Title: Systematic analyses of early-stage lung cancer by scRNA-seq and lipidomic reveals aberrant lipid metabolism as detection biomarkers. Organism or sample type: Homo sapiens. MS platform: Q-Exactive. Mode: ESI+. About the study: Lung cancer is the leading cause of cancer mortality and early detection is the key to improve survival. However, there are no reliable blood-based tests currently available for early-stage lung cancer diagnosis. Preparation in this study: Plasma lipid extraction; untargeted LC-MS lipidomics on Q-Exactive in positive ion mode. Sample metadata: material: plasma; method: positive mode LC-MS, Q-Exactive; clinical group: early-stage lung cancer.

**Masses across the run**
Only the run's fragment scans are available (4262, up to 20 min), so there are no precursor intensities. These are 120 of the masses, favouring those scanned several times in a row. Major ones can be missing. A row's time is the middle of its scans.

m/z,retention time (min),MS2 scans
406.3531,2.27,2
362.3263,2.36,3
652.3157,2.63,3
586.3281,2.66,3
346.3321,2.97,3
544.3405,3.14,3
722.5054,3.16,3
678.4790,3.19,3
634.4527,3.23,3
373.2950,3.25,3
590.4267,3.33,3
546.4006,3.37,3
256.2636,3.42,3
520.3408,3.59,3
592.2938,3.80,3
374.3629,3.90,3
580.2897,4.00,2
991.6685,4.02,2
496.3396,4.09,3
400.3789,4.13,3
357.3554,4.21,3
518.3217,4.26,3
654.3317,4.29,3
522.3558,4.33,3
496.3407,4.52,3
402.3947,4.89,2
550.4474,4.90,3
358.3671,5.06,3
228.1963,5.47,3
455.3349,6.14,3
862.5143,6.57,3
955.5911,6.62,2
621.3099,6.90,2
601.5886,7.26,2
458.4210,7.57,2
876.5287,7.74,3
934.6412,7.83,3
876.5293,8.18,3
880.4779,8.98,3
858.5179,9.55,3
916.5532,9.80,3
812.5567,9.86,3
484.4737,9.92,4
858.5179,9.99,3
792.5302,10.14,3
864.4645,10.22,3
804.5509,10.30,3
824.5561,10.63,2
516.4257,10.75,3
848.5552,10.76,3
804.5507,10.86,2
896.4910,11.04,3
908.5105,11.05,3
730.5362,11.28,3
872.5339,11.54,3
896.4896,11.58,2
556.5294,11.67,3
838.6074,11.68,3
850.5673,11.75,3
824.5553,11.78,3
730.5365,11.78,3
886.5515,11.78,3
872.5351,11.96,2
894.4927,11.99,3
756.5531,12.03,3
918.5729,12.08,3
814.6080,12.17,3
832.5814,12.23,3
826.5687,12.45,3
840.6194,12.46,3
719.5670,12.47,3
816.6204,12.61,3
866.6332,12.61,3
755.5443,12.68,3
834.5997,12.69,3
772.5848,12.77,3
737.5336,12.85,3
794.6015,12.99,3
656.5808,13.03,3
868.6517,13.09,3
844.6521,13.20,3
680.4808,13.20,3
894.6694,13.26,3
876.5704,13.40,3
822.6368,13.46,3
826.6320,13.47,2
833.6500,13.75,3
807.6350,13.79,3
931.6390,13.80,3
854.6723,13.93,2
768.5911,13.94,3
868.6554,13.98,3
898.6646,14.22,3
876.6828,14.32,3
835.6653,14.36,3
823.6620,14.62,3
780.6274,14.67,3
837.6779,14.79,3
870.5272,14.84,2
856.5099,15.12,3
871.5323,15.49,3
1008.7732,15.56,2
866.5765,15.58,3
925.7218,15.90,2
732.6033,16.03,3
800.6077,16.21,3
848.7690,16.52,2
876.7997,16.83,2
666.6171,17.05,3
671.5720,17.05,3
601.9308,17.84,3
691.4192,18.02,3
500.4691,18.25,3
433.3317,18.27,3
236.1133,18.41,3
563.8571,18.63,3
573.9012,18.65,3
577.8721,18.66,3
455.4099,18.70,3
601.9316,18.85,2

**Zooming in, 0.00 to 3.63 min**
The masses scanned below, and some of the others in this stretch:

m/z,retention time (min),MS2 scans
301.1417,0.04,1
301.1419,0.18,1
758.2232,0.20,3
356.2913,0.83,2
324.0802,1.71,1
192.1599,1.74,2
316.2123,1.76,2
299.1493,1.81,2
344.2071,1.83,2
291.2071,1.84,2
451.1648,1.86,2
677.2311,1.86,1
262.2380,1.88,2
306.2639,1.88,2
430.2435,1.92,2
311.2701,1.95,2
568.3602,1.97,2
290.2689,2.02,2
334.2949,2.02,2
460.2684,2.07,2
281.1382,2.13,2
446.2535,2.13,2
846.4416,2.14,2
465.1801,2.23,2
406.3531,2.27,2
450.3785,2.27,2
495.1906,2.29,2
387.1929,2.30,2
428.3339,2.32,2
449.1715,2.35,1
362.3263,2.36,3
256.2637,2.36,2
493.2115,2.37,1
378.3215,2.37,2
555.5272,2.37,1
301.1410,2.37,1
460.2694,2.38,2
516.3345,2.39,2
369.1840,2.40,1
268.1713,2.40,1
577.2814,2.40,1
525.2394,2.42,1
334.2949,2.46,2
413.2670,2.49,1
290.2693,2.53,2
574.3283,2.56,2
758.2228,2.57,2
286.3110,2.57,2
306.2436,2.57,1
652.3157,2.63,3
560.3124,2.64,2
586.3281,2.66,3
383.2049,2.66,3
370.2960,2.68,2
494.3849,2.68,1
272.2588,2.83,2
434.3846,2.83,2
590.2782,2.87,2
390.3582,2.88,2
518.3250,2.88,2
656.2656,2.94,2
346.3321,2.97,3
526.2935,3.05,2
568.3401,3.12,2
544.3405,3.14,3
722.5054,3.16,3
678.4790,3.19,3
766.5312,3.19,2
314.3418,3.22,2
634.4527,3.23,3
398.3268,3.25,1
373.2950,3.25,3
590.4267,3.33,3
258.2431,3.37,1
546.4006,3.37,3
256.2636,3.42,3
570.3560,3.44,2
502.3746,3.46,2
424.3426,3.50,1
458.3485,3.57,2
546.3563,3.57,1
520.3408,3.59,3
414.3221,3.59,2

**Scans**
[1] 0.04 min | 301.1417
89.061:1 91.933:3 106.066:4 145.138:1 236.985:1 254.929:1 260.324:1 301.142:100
Low-mass fragments fit 106.066 C7H8N+, 89.061 C4H9O2+.

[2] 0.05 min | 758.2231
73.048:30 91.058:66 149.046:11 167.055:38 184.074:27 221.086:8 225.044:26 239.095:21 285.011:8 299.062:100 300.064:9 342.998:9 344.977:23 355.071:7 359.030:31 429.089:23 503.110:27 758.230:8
Reads as siloxane background ion.

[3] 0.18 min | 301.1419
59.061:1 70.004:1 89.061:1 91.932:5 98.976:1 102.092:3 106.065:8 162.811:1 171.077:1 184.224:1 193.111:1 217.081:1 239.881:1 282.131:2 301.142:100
Low-mass fragments fit 106.065 C7H8N+, 89.061 C4H9O2+, 59.061 C2H7N2+.

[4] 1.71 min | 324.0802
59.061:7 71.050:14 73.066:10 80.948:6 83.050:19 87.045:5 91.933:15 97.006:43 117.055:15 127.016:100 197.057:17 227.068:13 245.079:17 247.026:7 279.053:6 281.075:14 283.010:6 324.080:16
Losses from the precursor: HNCO to 281.075. Low-mass fragments fit 117.055 C5H9O3+, 87.045 C4H7O2+, 59.061 C2H7N2+. Candidate ion formulas, none certain: C11H15N3NaO7+, score 0.10.

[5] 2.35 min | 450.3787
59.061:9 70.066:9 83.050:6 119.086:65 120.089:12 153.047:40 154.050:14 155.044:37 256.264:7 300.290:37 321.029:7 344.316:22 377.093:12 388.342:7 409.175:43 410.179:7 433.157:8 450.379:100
C24H52NO6+; most likely C24H51NO6 as [M+H]+. No structure assigned.
Structure candidates for C24H51NO6 [M+H]+, most likely first:
CCCCCCCCCCCCN(CCOCCOCCO)CCOCCOCCO: 0.21
CCCCCCCCCCCCN(CCOCCO)CCOCCOCCOCCO (in silico): 0.06
other: 0.73
Peak formulas, by exact mass:
m/z 450.379 C24H52NO6+ (precursor)
m/z 388.342 C22H46NO4+
m/z 344.316 C20H42NO3+
m/z 300.290 C18H38NO2+
m/z 256.264 C16H34NO+
m/z 119.086 C9H11+
m/z 83.050 C5H7O+
m/z 70.066 C4H8N+

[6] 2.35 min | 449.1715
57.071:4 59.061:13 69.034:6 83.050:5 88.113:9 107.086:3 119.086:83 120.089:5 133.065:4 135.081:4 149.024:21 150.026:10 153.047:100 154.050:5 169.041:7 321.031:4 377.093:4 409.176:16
Ion formula probably C24H30ClO6+.
Peak formulas, by exact mass:
m/z 169.041 C9H10ClO+
m/z 153.047 C9H10Cl+
m/z 149.024 C8H5O3+
m/z 133.065 C9H9O+
m/z 119.086 C9H11+
m/z 83.050 C5H7O+
m/z 69.034 C4H5O+
m/z 57.071 C4H9+

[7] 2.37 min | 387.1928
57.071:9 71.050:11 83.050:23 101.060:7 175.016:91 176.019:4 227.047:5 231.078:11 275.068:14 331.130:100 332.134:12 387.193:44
Ion formula probably C21H27N2O5+.
Peak formulas, by exact mass:
m/z 387.193 C21H27N2O5+ (precursor)
m/z 331.130 C17H19N2O5+
m/z 275.068 C13H11N2O5+
m/z 231.078 C12H11N2O3+
m/z 227.047 C12H7N2O3+
m/z 101.060 C5H9O2+
m/z 83.050 C5H7O+
m/z 71.050 C4H7O+
m/z 57.071 C4H9+

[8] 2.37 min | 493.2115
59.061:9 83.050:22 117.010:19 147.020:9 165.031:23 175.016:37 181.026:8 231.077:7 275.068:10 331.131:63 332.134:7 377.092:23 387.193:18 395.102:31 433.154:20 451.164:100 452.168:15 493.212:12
Ion formula probably C22H39O8P2+. Another ion of the same compound would help confirm this.
Peak formulas, by exact mass:
m/z 493.212 C22H39O8P2+ (precursor)
m/z 451.164 C19H33O8P2+
m/z 433.154 C19H31O7P2+
m/z 395.102 C15H25O8P2+
m/z 377.092 C15H23O7P2+
m/z 231.077 C10H16O4P+
m/z 181.026 C5H10O5P+
m/z 175.016 C6H8O4P+
m/z 165.031 C5H10O4P+
m/z 147.020 C5H8O3P+
m/z 83.050 C5H7O+

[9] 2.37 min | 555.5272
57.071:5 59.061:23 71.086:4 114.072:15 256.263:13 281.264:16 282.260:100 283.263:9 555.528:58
Low-mass fragments fit 59.061 C2H7N2+, 57.071 C4H9+.

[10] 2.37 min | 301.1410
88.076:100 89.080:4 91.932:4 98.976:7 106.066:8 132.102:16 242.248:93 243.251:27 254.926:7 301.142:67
Low-mass fragments fit 106.066 C7H8N+, 88.076 C4H10NO+.

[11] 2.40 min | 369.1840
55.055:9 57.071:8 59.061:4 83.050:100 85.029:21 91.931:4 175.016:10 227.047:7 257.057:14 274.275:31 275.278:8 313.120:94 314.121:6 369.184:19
Ion formula probably C21H25N2O4+. This scan alone may not settle the call.
Peak formulas, by exact mass:
m/z 369.184 C21H25N2O4+ (precursor)
m/z 313.120 C17H17N2O4+
m/z 257.057 C13H9N2O4+
m/z 227.047 C12H7N2O3+
m/z 85.029 C4H5O2+
m/z 83.050 C5H7O+
m/z 57.071 C4H9+
m/z 55.055 C4H7+

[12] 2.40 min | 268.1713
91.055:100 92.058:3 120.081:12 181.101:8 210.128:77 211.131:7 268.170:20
[M+H]+ of C18H21NO; best candidate, uncertain: 4-(dibenzylamino)butan-2-one, CC(=O)CCN(Cc1ccccc1)Cc1ccccc1.
Structure candidates for C18H21NO [M+H]+, most likely first:
4-(dibenzylamino)butan-2-one, CC(=O)CCN(Cc1ccccc1)Cc1ccccc1: 0.61
other: 0.39
Peak formulas, by exact mass:
m/z 268.170 C18H22NO+ (precursor)
m/z 210.128 C15H16N+
m/z 181.101 C14H13+
m/z 120.081 C8H10N+
m/z 91.055 C7H7+

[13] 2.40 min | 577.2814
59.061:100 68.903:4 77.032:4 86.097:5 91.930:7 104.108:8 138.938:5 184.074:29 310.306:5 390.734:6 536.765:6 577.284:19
Low-mass fragments fit 104.108 C5H14NO+, 59.061 C2H7N2+.

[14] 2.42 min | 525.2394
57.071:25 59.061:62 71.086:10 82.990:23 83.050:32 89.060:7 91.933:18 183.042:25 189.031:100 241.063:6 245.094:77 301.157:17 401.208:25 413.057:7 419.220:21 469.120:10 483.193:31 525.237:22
Losses from the precursor: C3H6 to 483.193. Low-mass fragments fit 89.060 C4H9O2+, 71.086 C5H11+, 59.061 C2H7N2+, 57.071 C4H9+.

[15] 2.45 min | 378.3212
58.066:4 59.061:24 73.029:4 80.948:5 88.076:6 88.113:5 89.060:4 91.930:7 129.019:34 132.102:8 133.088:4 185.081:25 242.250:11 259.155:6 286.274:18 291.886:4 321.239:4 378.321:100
C20H44NO5+; most likely C20H44NO5 as [M]+. No structure assigned.

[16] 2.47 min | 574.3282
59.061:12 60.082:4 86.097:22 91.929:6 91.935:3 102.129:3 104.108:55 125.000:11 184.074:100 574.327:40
Ion formula probably C26H54ClNO8P+. This scan alone may not settle the call.
Structure candidates for C26H54ClNO8P [M]+, most likely first:
CCCCCCCCC(O)C(Cl)CCCCCCCC(=O)OC(CO)CO[P+]([O-])(O)OCC[N+](C)(C)C: 0.12
other: 0.88
Peak formulas, by exact mass:
m/z 574.327 C26H54ClNO8P+ (precursor)
m/z 104.108 C5H14NO+
m/z 86.097 C5H12N+

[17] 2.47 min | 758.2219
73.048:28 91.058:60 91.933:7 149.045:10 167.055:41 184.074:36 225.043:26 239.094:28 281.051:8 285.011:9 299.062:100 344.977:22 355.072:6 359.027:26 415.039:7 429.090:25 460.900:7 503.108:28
Reads as siloxane background ion.

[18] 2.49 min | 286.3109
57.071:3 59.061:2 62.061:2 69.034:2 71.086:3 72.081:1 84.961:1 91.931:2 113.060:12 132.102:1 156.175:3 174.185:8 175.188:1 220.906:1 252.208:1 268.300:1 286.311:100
C18H40NO+; most likely C18H39NO as [M+H]+. No structure assigned.
Structure candidates for C18H39NO [M+H]+, most likely first:
2-(dioctylamino)ethanol, CCCCCCCCN(CCO)CCCCCCCC: 0.08
2-[bis(2-ethylhexyl)amino]ethanol, CCCCC(CC)CN(CCO)CC(CC)CCCC: 0.03
other: 0.89
Peak formulas, by exact mass:
m/z 286.311 C18H40NO+ (precursor)
m/z 268.300 C18H38N+
m/z 174.185 C10H24NO+
m/z 156.175 C10H22N+
m/z 72.081 C4H10N+
m/z 71.086 C5H11+
m/z 62.061 C2H8NO+
m/z 57.071 C4H9+

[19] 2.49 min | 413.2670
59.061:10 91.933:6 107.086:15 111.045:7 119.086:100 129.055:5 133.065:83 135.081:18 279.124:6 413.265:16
[M+Na]+ of C24H38O4; a weak lead is 7alpha-hydroxy-3-oxo-5beta-cholan-24-oate, CC(CCC(=O)O)C1CCC2C3C(O)CC4CC(=O)CCC4(C)C3CCC12C or something close to it. This scan alone may not settle the call.
Structure candidates for C24H38O4 [M+Na]+, most likely first:
7alpha-hydroxy-3-oxo-5beta-cholan-24-oate, CC(CCC(=O)O)C1CCC2C3C(O)CC4CC(=O)CCC4(C)C3CCC12C: 0.19
CC(CCC(=O)O)C1CCC2C3CC(=O)C4CC(O)CCC4(C)C3CCC12C: 0.12
Apocholic acid, CC(CCC(=O)O)C1CCC2=C3CCC4CC(O)CCC4(C)C3CC(O)C21C: 0.10
3beta-Hydroxy-11-oxo-5beta-cholan-24-oic Acid, CC(CCC(=O)O)C1CCC2C3CCC4CC(O)CCC4(C)C3C(=O)CC12C: 0.05
other: 0.54
Peak formulas, by exact mass:
m/z 413.265 C24H38NaO4+ (precursor)
m/z 135.081 C9H11O+
m/z 133.065 C9H9O+
m/z 129.055 C6H9O3+
m/z 119.086 C9H11+
m/z 111.045 C6H7O2+
m/z 107.086 C8H11+

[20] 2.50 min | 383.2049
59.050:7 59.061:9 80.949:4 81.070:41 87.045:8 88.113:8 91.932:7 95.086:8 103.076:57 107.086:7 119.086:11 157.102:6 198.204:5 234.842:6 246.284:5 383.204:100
[M+Na]+ of C18H32O7; best candidate, uncertain: Tributyl citrate, CCCCOC(=O)CC(O)(CC(=O)OCCCC)C(=O)OCCCC. This scan alone may not settle the call.
Structure candidates for C18H32O7 [M+Na]+, most likely first:
Tributyl citrate, CCCCOC(=O)CC(O)(CC(=O)OCCCC)C(=O)OCCCC: 0.66
other: 0.34
Peak formulas, by exact mass:
m/z 383.204 C18H32NaO7+ (precursor)
m/z 157.102 C12H13+
m/z 119.086 C9H11+
m/z 107.086 C8H11+
m/z 103.076 C5H11O2+
m/z 95.086 C7H11+
m/z 87.045 C4H7O2+
m/z 81.070 C6H9+
m/z 59.050 C3H7O+

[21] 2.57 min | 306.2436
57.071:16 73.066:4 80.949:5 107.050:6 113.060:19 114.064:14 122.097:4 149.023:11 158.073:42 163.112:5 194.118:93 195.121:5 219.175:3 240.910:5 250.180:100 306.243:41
Composition C19H32NO2+; not identified further.
Peak formulas, by exact mass:
m/z 306.243 C19H32NO2+ (precursor)
m/z 250.180 C15H24NO2+
m/z 194.118 C11H16NO2+
m/z 163.112 C11H15O+
m/z 122.097 C8H12N+
m/z 113.060 C6H9O2+
m/z 107.050 C7H7O+
m/z 73.066 C4H9O+
m/z 57.071 C4H9+

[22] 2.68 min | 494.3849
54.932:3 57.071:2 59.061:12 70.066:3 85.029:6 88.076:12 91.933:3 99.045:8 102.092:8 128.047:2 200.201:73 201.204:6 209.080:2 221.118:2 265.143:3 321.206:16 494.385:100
C29H52NO5+; most likely C29H51NO5 as [M+H]+. No structure assigned.
Peak formulas, by exact mass:
m/z 494.385 C29H52NO5+ (precursor)
m/z 321.206 C19H29O4+
m/z 200.201 C12H26NO+
m/z 102.092 C5H12NO+
m/z 99.045 C5H7O2+
m/z 88.076 C4H10NO+
m/z 85.029 C4H5O2+

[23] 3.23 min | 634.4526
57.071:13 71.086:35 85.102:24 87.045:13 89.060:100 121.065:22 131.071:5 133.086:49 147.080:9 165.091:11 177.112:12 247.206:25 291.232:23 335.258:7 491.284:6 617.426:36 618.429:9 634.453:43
Level 2: Nonoxynol-9 | C33H60O10 | [M+NH4]+ | CCCCCCCCCc1ccc(OCCOCCOCCOCCOCCOCCOCCOCCOCCO)cc1 Stereochemistry is not determined.
Peak formulas, by exact mass:
m/z 634.453 C33H64NO10+ (precursor)
m/z 617.426 C33H61O10+
m/z 491.284 C24H43O10+ from *c1ccc(OCCOCCOCCOCCOCCOCCOCCOCCOCCO)cc1
m/z 335.258 C21H35O3+ from *CCOCCOCCOc1ccc(CCCCCCCCC)cc1
m/z 291.232 C19H31O2+ from *CCOCCOc1ccc(CCCCCCCCC)cc1
m/z 247.206 C17H27O+ from *CCOc1ccc(CCCCCCCCC)cc1
m/z 177.112 C8H17O4+ from *CCOCCOCCOCCO
m/z 165.091 C10H13O2+
m/z 147.080 C10H11O+
m/z 133.086 C6H13O3+ from *CCOCCOCCO
m/z 131.071 C6H11O3+
m/z 121.065 C8H9O+
m/z 89.060 C4H9O2+ from *CCOCCO
m/z 87.045 C4H7O2+
m/z 85.102 C6H13+ from *CCCCCC
m/z 71.086 C5H11+ from *CCCCC
m/z 57.071 C4H9+ from *CCCC

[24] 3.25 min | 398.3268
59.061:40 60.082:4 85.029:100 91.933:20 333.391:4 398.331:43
Composition C23H44NO4+; not identified further.
Peak formulas, by exact mass:
m/z 398.331 C23H44NO4+ (precursor)
m/z 85.029 C4H5O2+
m/z 60.082 C3H10N+

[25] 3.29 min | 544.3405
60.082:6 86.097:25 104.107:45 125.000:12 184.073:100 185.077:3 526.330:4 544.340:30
lysophosphatidylcholine; LPC 20:4; C28H50NO7P; [M+H]+. The chain is known only by its carbons and double bonds.
Peak formulas, by exact mass:
m/z 544.340 C28H51NO7P+ (precursor)
m/z 184.073 C5H15NO4P+
m/z 125.000 C2H6O4P+
m/z 104.107 C5H14NO+
m/z 86.097 C5H12N+
m/z 60.082 C3H10N+

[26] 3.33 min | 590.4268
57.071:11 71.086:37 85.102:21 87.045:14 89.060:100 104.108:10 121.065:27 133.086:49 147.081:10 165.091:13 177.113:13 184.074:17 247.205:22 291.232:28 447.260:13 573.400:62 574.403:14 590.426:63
Composition C31H60NO9+; not identified further.
Peak formulas, by exact mass:
m/z 590.426 C31H60NO9+ (precursor)
m/z 573.400 C31H57O9+
m/z 447.260 C22H39O9+
m/z 291.232 C19H31O2+
m/z 247.205 C17H27O+
m/z 165.091 C10H13O2+
m/z 147.081 C10H11O+
m/z 121.065 C8H9O+
m/z 87.045 C4H7O2+
m/z 85.102 C6H13+
m/z 71.086 C5H11+
m/z 57.071 C4H9+

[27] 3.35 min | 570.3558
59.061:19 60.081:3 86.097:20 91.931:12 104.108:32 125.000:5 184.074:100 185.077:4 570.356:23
Level 3: LPC 22:5 | C30H52NO7P | [M+H]+. The chain is known only by its carbons and double bonds.
Peak formulas, by exact mass:
m/z 570.356 C30H53NO7P+ (precursor)
m/z 184.074 C5H15NO4P+
m/z 125.000 C2H6O4P+
m/z 104.108 C5H14NO+
m/z 86.097 C5H12N+

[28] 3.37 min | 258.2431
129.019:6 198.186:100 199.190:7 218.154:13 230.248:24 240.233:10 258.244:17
C15H32NO2+; most likely C15H31NO2 as [M+H]+. No structure assigned.
Peak formulas, by exact mass:
m/z 258.244 C15H32NO2+ (precursor)
m/z 240.233 C15H30NO+
m/z 230.248 C14H32NO+
m/z 198.186 C12H24NO+

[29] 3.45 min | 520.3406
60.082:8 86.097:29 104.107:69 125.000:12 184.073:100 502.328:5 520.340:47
LPC 18:2, C26H50NO7P, [M+H]+; lysophosphatidylcholine by its class-specific fragments. Double-bond position and branching are not determined.
Peak formulas, by exact mass:
m/z 520.340 C26H51NO7P+ (precursor)
m/z 502.328 C26H49NO6P+
m/z 184.073 C5H15NO4P+
m/z 125.000 C2H6O4P+
m/z 104.107 C5H14NO+
m/z 86.097 C5H12N+
m/z 60.082 C3H10N+

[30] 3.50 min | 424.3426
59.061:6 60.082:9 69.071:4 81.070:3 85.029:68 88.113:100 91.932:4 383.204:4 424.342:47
Composition C25H46NO4+; not identified further.
Peak formulas, by exact mass:
m/z 424.342 C25H46NO4+ (precursor)
m/z 88.113 C5H14N+
m/z 85.029 C4H5O2+
m/z 60.082 C3H10N+

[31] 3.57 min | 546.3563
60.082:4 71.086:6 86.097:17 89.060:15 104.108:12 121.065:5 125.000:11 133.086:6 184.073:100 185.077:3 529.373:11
[M+H]+ of LPC 20:3, C28H52NO7P (rule-based lipid annotation). Double-bond position and branching are not determined.
Peak formulas, by exact mass:
m/z 184.073 C5H15NO4P+
m/z 125.000 C2H6O4P+
m/z 121.065 C8H9O+
m/z 104.108 C5H14NO+
m/z 86.097 C5H12N+
m/z 71.086 C5H11+

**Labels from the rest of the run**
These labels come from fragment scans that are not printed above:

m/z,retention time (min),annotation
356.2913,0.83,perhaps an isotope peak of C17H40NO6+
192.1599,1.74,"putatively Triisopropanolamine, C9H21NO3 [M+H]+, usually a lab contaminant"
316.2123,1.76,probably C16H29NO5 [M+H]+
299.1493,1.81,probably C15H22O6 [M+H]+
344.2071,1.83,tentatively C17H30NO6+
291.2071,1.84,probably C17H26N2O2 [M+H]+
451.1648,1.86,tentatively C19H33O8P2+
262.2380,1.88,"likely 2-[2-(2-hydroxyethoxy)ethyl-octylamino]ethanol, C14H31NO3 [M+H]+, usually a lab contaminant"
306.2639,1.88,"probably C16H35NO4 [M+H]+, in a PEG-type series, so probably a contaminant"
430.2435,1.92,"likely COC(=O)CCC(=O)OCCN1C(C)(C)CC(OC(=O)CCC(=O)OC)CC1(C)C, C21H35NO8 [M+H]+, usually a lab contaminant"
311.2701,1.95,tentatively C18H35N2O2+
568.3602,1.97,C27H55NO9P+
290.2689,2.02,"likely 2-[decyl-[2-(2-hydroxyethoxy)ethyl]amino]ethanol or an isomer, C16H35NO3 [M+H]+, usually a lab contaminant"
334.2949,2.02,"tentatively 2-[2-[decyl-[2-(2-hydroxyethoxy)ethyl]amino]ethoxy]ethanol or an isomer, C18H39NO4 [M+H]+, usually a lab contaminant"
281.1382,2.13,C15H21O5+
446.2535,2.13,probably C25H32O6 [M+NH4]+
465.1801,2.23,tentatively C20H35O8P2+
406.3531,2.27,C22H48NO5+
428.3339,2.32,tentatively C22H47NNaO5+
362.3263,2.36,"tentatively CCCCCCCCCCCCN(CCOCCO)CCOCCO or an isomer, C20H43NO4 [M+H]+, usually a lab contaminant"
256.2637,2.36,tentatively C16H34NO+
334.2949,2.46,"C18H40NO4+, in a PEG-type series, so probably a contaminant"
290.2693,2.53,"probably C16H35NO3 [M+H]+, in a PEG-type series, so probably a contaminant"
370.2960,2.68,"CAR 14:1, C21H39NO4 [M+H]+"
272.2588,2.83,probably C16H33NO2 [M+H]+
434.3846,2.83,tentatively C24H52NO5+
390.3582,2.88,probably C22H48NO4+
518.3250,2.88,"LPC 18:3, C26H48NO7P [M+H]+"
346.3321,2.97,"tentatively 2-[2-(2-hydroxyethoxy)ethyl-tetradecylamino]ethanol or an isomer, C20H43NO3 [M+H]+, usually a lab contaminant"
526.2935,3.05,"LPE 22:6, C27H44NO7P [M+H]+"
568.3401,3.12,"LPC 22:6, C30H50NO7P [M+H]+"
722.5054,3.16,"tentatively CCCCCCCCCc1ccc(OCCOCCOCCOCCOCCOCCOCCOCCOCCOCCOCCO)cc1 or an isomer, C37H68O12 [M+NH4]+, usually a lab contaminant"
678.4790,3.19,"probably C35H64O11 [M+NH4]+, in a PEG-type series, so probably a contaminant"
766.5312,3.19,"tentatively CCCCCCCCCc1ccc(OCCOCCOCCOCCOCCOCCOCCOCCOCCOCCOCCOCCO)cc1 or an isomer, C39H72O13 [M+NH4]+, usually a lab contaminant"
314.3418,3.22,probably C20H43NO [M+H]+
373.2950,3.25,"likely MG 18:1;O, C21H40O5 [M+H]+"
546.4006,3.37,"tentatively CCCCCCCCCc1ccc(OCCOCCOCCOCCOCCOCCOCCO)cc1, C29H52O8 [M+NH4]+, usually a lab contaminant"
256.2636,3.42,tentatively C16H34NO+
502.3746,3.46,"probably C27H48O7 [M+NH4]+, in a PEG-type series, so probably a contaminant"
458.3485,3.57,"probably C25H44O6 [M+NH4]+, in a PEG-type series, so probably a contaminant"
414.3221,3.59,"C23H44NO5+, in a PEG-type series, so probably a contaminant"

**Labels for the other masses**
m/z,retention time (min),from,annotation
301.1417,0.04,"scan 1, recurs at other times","no label (perhaps background, or a peak's tail)"
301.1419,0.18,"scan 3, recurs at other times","no label (perhaps background, or a peak's tail)"
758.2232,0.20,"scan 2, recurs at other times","probably a siloxane background ion (perhaps background, or a peak's tail)"
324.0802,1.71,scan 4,no label
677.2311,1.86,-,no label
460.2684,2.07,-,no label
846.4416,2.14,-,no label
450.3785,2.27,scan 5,probably C24H51NO6 [M+H]+
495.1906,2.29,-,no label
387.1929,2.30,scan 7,tentatively C21H27N2O5+
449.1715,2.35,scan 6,tentatively C24H30ClO6+
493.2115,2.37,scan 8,tentatively C22H39O8P2+
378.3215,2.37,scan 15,"probably C20H44NO5 [M]+, in a PEG-type series, so probably a contaminant"
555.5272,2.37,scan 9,no label
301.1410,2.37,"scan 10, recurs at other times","no label (perhaps background, or a peak's tail)"
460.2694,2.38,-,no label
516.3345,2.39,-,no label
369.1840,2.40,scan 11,tentatively C21H25N2O4+
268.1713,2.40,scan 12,"tentatively 4-(dibenzylamino)butan-2-one, C18H21NO [M+H]+"
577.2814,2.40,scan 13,no label
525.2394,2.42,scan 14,no label
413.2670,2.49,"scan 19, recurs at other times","tentatively 7alpha-hydroxy-3-oxo-5beta-cholan-24-oate or an isomer, C24H38O4 [M+Na]+ (perhaps background, or a peak's tail)"
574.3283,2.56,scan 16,tentatively C26H54ClNO8P+
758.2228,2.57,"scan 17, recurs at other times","probably a siloxane background ion (perhaps background, or a peak's tail)"
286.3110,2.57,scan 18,probably C18H39NO [M+H]+
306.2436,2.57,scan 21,C19H32NO2+
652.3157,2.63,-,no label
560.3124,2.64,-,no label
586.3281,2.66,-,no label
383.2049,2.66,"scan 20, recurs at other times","tentatively Tributyl citrate, C18H32O7 [M+Na]+, usually a lab contaminant (perhaps background, or a peak's tail)"
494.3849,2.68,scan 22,probably C29H51NO5 [M+H]+
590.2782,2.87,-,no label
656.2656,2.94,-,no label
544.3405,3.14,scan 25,"LPC 20:4, C28H50NO7P [M+H]+"
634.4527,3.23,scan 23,"putatively Nonoxynol-9, C33H60O10 [M+NH4]+, usually a lab contaminant"
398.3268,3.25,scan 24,C23H44NO4+
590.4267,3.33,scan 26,"C31H60NO9+, in a PEG-type series, so probably a contaminant"
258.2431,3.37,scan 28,probably C15H31NO2 [M+H]+
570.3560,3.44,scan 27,"LPC 22:5, C30H52NO7P [M+H]+"
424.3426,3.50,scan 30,C25H46NO4+
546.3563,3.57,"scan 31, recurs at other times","LPC 20:3, C28H52NO7P [M+H]+ (perhaps background, or a peak's tail)"
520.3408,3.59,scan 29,"LPC 18:2, C26H50NO7P [M+H]+"